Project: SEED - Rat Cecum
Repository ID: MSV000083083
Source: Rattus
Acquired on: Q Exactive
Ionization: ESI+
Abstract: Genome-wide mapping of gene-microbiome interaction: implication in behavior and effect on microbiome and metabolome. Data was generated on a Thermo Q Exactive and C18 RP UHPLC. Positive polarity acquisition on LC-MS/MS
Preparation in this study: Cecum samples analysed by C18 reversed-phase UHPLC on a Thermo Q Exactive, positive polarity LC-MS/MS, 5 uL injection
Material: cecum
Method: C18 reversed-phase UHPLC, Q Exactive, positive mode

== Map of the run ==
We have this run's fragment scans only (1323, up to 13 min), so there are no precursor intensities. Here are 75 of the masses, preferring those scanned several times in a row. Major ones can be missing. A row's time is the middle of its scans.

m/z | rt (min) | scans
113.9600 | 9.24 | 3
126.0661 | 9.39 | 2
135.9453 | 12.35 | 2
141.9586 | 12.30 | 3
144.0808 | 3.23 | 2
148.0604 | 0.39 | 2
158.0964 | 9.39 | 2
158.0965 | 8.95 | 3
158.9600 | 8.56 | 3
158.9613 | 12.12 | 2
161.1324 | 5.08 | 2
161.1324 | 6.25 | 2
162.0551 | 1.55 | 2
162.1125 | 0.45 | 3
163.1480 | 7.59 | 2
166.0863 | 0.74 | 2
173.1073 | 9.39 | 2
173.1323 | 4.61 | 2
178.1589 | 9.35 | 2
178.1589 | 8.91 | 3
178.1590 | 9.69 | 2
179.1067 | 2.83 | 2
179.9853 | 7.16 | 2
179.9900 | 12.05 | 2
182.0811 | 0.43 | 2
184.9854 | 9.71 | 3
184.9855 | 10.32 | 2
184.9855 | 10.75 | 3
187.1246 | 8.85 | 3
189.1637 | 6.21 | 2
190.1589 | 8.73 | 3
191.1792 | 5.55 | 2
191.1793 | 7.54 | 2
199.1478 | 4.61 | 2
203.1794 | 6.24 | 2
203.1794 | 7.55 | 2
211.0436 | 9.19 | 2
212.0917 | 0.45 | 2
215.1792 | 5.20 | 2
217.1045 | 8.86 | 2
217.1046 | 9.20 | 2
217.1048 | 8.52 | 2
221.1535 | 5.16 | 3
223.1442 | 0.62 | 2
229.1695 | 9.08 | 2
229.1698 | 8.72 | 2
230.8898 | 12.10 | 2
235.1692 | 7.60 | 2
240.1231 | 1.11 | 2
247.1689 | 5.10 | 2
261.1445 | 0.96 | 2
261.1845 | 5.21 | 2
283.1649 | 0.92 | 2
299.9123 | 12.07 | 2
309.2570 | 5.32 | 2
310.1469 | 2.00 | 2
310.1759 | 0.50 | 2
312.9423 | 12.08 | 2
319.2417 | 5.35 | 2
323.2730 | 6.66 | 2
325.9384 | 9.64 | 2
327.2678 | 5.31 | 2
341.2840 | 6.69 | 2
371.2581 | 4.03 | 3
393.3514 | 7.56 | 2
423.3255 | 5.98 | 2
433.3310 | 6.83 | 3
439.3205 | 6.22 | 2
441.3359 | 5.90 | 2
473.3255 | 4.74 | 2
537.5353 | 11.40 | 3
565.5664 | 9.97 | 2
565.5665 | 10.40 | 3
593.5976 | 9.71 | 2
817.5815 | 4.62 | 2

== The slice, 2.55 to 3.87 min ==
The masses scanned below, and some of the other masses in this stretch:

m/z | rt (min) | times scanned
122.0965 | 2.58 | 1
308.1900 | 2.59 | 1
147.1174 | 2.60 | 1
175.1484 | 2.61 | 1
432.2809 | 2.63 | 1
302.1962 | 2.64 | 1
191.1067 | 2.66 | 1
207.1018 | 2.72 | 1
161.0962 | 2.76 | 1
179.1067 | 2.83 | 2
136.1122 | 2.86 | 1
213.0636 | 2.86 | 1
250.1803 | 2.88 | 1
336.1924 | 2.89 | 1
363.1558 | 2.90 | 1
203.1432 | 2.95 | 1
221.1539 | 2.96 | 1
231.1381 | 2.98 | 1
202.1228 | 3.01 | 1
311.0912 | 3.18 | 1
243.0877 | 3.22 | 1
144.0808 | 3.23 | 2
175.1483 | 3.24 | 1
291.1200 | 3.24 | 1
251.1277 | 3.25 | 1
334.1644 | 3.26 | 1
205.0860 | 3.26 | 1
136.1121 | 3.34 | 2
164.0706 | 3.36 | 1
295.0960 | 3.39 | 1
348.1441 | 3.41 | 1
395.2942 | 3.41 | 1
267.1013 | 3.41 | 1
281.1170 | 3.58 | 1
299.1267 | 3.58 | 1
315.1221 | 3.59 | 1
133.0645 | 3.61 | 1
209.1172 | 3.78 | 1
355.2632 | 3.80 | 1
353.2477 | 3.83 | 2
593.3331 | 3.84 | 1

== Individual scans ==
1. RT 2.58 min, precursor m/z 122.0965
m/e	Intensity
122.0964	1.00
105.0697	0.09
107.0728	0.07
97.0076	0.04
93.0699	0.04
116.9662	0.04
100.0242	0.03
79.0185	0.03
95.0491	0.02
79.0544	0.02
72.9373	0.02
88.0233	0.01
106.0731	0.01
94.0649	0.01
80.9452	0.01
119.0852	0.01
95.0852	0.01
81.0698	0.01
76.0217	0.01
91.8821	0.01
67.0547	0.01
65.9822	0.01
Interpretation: Likely formula C8H11N ([M+H]+, ion C8H12N+). This scan alone may not settle the call.
Fragment ions: 67.0547 C5H7+ (loss of C3H5N); 79.0544 C6H7+ (loss of C2H5N); 81.0698 C6H9+ (loss of C2H3N); 93.0699 C7H9+ (loss of CH3N); 94.0649 C6H8N+ (loss of C2H4); 95.0852 C7H11+ (loss of HCN); 105.0697 C8H9+ (loss of NH3); 107.0728 C7H9N+•; 122.0964 C8H12N+ (precursor)
Possible structures for C8H11N [M+H]+ (probability): Phenethylamine, NCCc1ccccc1 (0.13); 2,6-Xylidine, Cc1cccc(C)c1N (0.05); something else (0.82)

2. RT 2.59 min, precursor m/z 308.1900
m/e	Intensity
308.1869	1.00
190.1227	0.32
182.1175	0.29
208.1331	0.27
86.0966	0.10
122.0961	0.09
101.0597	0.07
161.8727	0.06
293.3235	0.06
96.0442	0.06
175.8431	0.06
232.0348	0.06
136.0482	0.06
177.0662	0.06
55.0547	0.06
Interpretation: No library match. No confident formula. Small ions: 122.0961 C8H12N+, 101.0597 C5H9O2+, 96.0442 C5H6NO+, 86.0966 C5H12N+, 55.0547 C4H7+. Commonly read as 86.0966 (leucine or isoleucine immonium), though other structures fit.

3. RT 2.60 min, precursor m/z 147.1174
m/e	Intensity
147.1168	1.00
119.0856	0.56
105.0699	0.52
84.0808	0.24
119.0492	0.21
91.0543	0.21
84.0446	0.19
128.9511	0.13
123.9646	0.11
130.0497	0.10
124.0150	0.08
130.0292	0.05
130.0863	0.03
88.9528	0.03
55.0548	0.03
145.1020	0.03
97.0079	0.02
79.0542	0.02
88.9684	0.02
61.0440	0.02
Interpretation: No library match. No confident formula. Precursor loses C2H4 to 119.0856, C3H6 to 105.0699, C4H8 to 91.0543. Small ions: 119.0856 C9H11+, 105.0699 C8H9+, 91.0543 C7H7+, 55.0548 C4H7+. Commonly read as 91.0543 (benzyl or tropylium), though other structures fit.

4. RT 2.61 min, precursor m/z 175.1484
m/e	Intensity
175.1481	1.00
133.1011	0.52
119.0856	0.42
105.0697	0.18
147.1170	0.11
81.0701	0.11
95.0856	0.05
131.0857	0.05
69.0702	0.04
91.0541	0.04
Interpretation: Ion formula C13H19+; adduct and structure open.
Fragment ions: 69.0702 C5H9+; 81.0701 C6H9+ (loss of C7H10); 91.0541 C7H7+ (loss of C6H12); 95.0856 C7H11+ (loss of C6H8); 105.0697 C8H9+ (loss of C5H10); 119.0856 C9H11+ (loss of C4H8); 131.0857 C10H11+ (loss of C3H8); 133.1011 C10H13+ (loss of C3H6); 147.1170 C11H15+ (loss of C2H4); 175.1481 C13H19+ (precursor)
Possible structures for C13H20O [M+H-H2O]+ (probability): 2,5,5-trimethyl-1,3,6,7-tetrahydronaphthalen-2-ol, CC1(O)CC=C2C(=CCCC2(C)C)C1 (0.12); CC1=CC2=CC(O)CC(C)(C)C2CC1 (in silico) (0.03); something else (0.85)

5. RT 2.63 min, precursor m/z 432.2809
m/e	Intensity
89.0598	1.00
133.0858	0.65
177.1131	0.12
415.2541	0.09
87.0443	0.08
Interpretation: Likely Nonaethylene glycol, OCCOCCOCCOCCOCCOCCOCCOCCOCCO (C18H38O10, [M+NH4]+). Likely class: Organooxygen compounds.
Fragment ions: 87.0443 C4H7O2+; 89.0598 C4H9O2+ (*CCOCCO); 133.0858 C6H13O3+ (*CCOCCOCCO); 415.2541 C18H39O10+ (loss of NH3)
Possible structures for C18H38O10 [M+NH4]+ (probability): Nonaethylene glycol, OCCOCCOCCOCCOCCOCCOCCOCCOCCO (0.88); something else (0.12)

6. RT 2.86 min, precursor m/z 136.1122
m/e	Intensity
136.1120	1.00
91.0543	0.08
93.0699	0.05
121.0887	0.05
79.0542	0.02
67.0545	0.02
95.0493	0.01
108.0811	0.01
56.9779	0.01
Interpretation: Ion formula C9H14N+; adduct and structure open.
Fragment ions: 67.0545 C5H7+ (loss of C4H7N); 79.0542 C6H7+ (loss of C3H7N); 91.0543 C7H7+ (loss of C2H7N); 93.0699 C7H9+ (loss of C2H5N); 108.0811 C7H10N+ (loss of C2H4); 121.0887 C8H11N+•; 136.1120 C9H14N+ (precursor)

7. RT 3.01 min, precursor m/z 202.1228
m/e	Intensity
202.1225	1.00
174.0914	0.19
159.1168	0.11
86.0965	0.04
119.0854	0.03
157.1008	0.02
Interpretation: Likely formula C13H15NO ([M+H]+, ion C13H16NO+).
Fragment ions: 86.0965 C5H12N+; 119.0854 C9H11+ (loss of C4H5NO); 157.1008 C12H13+ (loss of CH3NO); 159.1168 C12H15+ (loss of HNCO); 174.0914 C11H12NO+ (loss of C2H4); 202.1225 C13H16NO+ (precursor)

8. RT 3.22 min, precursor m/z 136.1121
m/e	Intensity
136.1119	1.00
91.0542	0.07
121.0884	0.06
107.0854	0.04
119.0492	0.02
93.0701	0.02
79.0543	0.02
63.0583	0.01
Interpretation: Ion formula C9H14N+; adduct and structure open.
Fragment ions: 79.0543 C6H7+ (loss of C3H7N); 91.0542 C7H7+ (loss of C2H7N); 93.0701 C7H9+ (loss of C2H5N); 107.0854 C8H11+ (loss of CH3N); 121.0884 C8H11N+•; 136.1119 C9H14N+ (precursor)

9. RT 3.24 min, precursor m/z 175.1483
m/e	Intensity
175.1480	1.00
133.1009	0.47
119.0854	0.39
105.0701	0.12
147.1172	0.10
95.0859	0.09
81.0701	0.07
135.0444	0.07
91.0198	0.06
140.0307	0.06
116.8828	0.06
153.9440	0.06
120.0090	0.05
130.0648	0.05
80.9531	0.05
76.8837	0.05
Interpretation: Ion formula C13H19+; adduct and structure open.
Fragment ions: 81.0701 C6H9+ (loss of C7H10); 95.0859 C7H11+ (loss of C6H8); 105.0701 C8H9+ (loss of C5H10); 119.0854 C9H11+ (loss of C4H8); 133.1009 C10H13+ (loss of C3H6); 147.1172 C11H15+ (loss of C2H4); 175.1480 C13H19+ (precursor)
Possible structures for C13H20O [M+H-H2O]+ (probability): 2,5,5-trimethyl-1,3,6,7-tetrahydronaphthalen-2-ol, CC1(O)CC=C2C(=CCCC2(C)C)C1 (0.12); CC1=CC2=CC(O)CC(C)(C)C2CC1 (in silico) (0.03); something else (0.85)

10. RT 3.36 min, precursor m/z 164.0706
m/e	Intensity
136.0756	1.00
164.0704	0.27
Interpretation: Ion formula C9H10NO2+; adduct and structure open.
Fragment ions: 136.0756 C8H10NO+ (loss of CO); 164.0704 C9H10NO2+ (precursor)

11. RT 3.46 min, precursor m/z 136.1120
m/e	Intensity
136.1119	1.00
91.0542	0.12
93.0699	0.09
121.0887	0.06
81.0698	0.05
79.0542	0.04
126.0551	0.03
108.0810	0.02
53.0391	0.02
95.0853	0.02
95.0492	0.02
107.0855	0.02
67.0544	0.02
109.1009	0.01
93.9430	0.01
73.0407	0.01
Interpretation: Ion formula C9H14N+; adduct and structure open.
Fragment ions: 53.0391 C4H5+ (loss of C5H9N); 67.0544 C5H7+ (loss of C4H7N); 79.0542 C6H7+ (loss of C3H7N); 81.0698 C6H9+ (loss of C3H5N); 91.0542 C7H7+ (loss of C2H7N); 93.0699 C7H9+ (loss of C2H5N); 95.0853 C7H11+ (loss of C2H3N); 107.0855 C8H11+ (loss of CH3N); 108.0810 C7H10N+ (loss of C2H4); 109.1009 C8H13+ (loss of HCN); 121.0887 C8H11N+•; 136.1119 C9H14N+ (precursor)

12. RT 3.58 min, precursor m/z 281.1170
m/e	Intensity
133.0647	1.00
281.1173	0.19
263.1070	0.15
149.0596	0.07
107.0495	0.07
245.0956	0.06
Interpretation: Ion formula C18H17O3+; adduct and structure open. Likely class: Furanoid lignans.
Fragment ions: 107.0495 C7H7O+; 133.0647 C9H9O+; 149.0596 C9H9O2+; 245.0956 C18H13O+ (loss of 2 H2O); 263.1070 C18H15O2+ (loss of H2O); 281.1173 C18H17O3+ (precursor)

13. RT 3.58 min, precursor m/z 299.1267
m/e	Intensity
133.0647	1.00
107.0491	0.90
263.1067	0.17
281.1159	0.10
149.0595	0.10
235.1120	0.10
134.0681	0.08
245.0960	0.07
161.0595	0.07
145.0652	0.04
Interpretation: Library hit: Enterolactone; C18H18O4; [M+H]+; O=C1OCC(Cc2cccc(O)c2)C1Cc1cccc(O)c1. No standard was run, so an isomer is possible. (Furanoid lignans).
Fragment ions: 107.0491 C7H7O+ (*Cc1cccc(O)c1); 133.0647 C9H9O+; 145.0652 C10H9O+; 149.0595 C9H9O2+; 161.0595 C10H9O2+; 235.1120 C17H15O+ (loss of CH2O2 + H2O); 245.0960 C18H13O+ (loss of 3 H2O); 263.1067 C18H15O2+ (loss of 2 H2O)

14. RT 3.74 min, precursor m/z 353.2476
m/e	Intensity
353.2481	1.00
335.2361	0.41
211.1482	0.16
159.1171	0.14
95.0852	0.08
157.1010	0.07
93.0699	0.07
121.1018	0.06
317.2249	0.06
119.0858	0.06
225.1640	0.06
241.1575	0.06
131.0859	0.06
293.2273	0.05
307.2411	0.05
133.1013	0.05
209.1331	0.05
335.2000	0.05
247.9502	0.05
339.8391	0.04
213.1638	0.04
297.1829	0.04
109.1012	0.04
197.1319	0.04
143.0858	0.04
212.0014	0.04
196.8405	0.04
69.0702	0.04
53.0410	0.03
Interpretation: Ion formula C24H33O2+; adduct and structure open.
Fragment ions: 69.0702 C5H9+; 93.0699 C7H9+; 95.0852 C7H11+; 109.1012 C8H13+; 119.0858 C9H11+; 121.1018 C9H13+; 131.0859 C10H11+; 133.1013 C10H13+; 143.0858 C11H11+; 157.1010 C12H13+; 159.1171 C12H15+; 197.1319 C15H17+; 209.1331 C16H17+; 211.1482 C16H19+; 213.1638 C16H21+; 225.1640 C17H21+; 293.2273 C22H29+ (loss of C2H4O2); 307.2411 C23H31+ (loss of CH2O2); 335.2361 C24H31O+ (loss of H2O); 353.2481 C24H33O2+ (precursor)

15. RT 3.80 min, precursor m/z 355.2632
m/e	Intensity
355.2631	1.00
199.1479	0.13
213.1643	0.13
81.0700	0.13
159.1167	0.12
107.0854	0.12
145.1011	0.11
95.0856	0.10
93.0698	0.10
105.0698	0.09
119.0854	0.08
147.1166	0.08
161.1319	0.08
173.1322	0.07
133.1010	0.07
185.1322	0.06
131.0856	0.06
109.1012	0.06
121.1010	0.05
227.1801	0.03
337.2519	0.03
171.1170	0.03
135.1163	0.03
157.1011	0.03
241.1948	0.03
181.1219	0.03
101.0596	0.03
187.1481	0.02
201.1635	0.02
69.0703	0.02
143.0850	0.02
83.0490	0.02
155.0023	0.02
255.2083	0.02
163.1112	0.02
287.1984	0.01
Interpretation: Ion formula C24H35O2+; adduct and structure open. Likely class: Steroids and steroid derivatives.
Fragment ions: 69.0703 C5H9+; 81.0700 C6H9+; 83.0490 C5H7O+; 93.0698 C7H9+; 95.0856 C7H11+; 101.0596 C5H9O2+; 105.0698 C8H9+; 107.0854 C8H11+; 109.1012 C8H13+; 119.0854 C9H11+; 121.1010 C9H13+; 131.0856 C10H11+; 133.1010 C10H13+; 135.1163 C10H15+; 143.0850 C11H11+; 145.1011 C11H13+; 147.1166 C11H15+; 157.1011 C12H13+; 159.1167 C12H15+; 161.1319 C12H17+; 163.1112 C11H15O+; 171.1170 C13H15+; 173.1322 C13H17+; 181.1219 C11H17O2+; 185.1322 C14H17+; 187.1481 C14H19+; 199.1479 C15H19+; 201.1635 C15H21+; 213.1643 C16H21+; 227.1801 C17H23+; 241.1948 C18H25+; 337.2519 C24H33O+ (loss of H2O); 355.2631 C24H35O2+ (precursor)

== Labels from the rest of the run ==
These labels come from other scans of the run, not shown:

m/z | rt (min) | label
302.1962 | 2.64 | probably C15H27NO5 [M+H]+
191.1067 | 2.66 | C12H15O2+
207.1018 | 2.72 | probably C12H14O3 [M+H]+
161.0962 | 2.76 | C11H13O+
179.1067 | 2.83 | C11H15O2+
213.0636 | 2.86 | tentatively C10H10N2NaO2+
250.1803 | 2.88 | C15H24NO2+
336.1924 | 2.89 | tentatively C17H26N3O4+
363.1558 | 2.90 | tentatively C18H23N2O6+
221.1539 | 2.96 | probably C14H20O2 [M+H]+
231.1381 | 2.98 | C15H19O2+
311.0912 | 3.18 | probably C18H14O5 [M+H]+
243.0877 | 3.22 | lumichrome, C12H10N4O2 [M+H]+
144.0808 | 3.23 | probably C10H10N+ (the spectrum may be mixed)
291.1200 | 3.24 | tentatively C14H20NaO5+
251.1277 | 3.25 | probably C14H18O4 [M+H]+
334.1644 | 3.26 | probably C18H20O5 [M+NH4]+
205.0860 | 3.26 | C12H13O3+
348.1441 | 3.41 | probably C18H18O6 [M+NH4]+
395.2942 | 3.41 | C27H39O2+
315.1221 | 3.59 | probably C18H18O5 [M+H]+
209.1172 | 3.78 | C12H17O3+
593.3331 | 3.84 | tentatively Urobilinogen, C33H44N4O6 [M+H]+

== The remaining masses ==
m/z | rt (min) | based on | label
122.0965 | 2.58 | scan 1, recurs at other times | probably C8H11N [M+H]+ (perhaps background, or a peak's tail)
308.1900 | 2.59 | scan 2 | unknown
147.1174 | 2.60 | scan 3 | unknown
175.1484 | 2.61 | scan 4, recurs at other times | C13H19+ (perhaps background, or a peak's tail)
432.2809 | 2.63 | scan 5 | likely Nonaethylene glycol, C18H38O10 [M+NH4]+, usually a lab contaminant
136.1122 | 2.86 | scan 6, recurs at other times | C9H14N+ (perhaps background, or a peak's tail)
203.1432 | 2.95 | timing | probably [M+H-H2O]+ of the molecule that gives 221.1539 (C14H20O2)
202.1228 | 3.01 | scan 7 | probably C13H15NO [M+H]+
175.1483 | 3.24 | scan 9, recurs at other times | C13H19+ (perhaps background, or a peak's tail)
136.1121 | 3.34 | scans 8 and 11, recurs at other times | C9H14N+ (perhaps background, or a peak's tail)
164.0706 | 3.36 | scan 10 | C9H10NO2+
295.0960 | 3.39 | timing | probably [M+H-2H2O]+ of the molecule that gives 348.1441 (C18H18O6)
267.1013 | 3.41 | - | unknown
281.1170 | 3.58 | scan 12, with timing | probably [M+H-H2O]+ of the molecule that gives 299.1267 (putatively Enterolactone)
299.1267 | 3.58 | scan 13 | putatively Enterolactone, C18H18O4 [M+H]+
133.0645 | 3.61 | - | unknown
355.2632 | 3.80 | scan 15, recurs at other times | C24H35O2+ (perhaps background, or a peak's tail)
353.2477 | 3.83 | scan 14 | C24H33O2+

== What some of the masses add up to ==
- At 2.96 min, 2 masses probably come from one molecule, C14H20O2: 221.1539 [M+H]+ and 203.1432 [M+H-H2O]+.
- At 3.41 min, 2 masses probably come from one molecule, C18H18O6: 348.1441 [M+NH4]+ and 295.0960 [M+H-2H2O]+.
- At 3.58 min, 2 masses probably come from one molecule, putatively Enterolactone (C18H18O4): 299.1267 [M+H]+ and 281.1170 [M+H-H2O]+.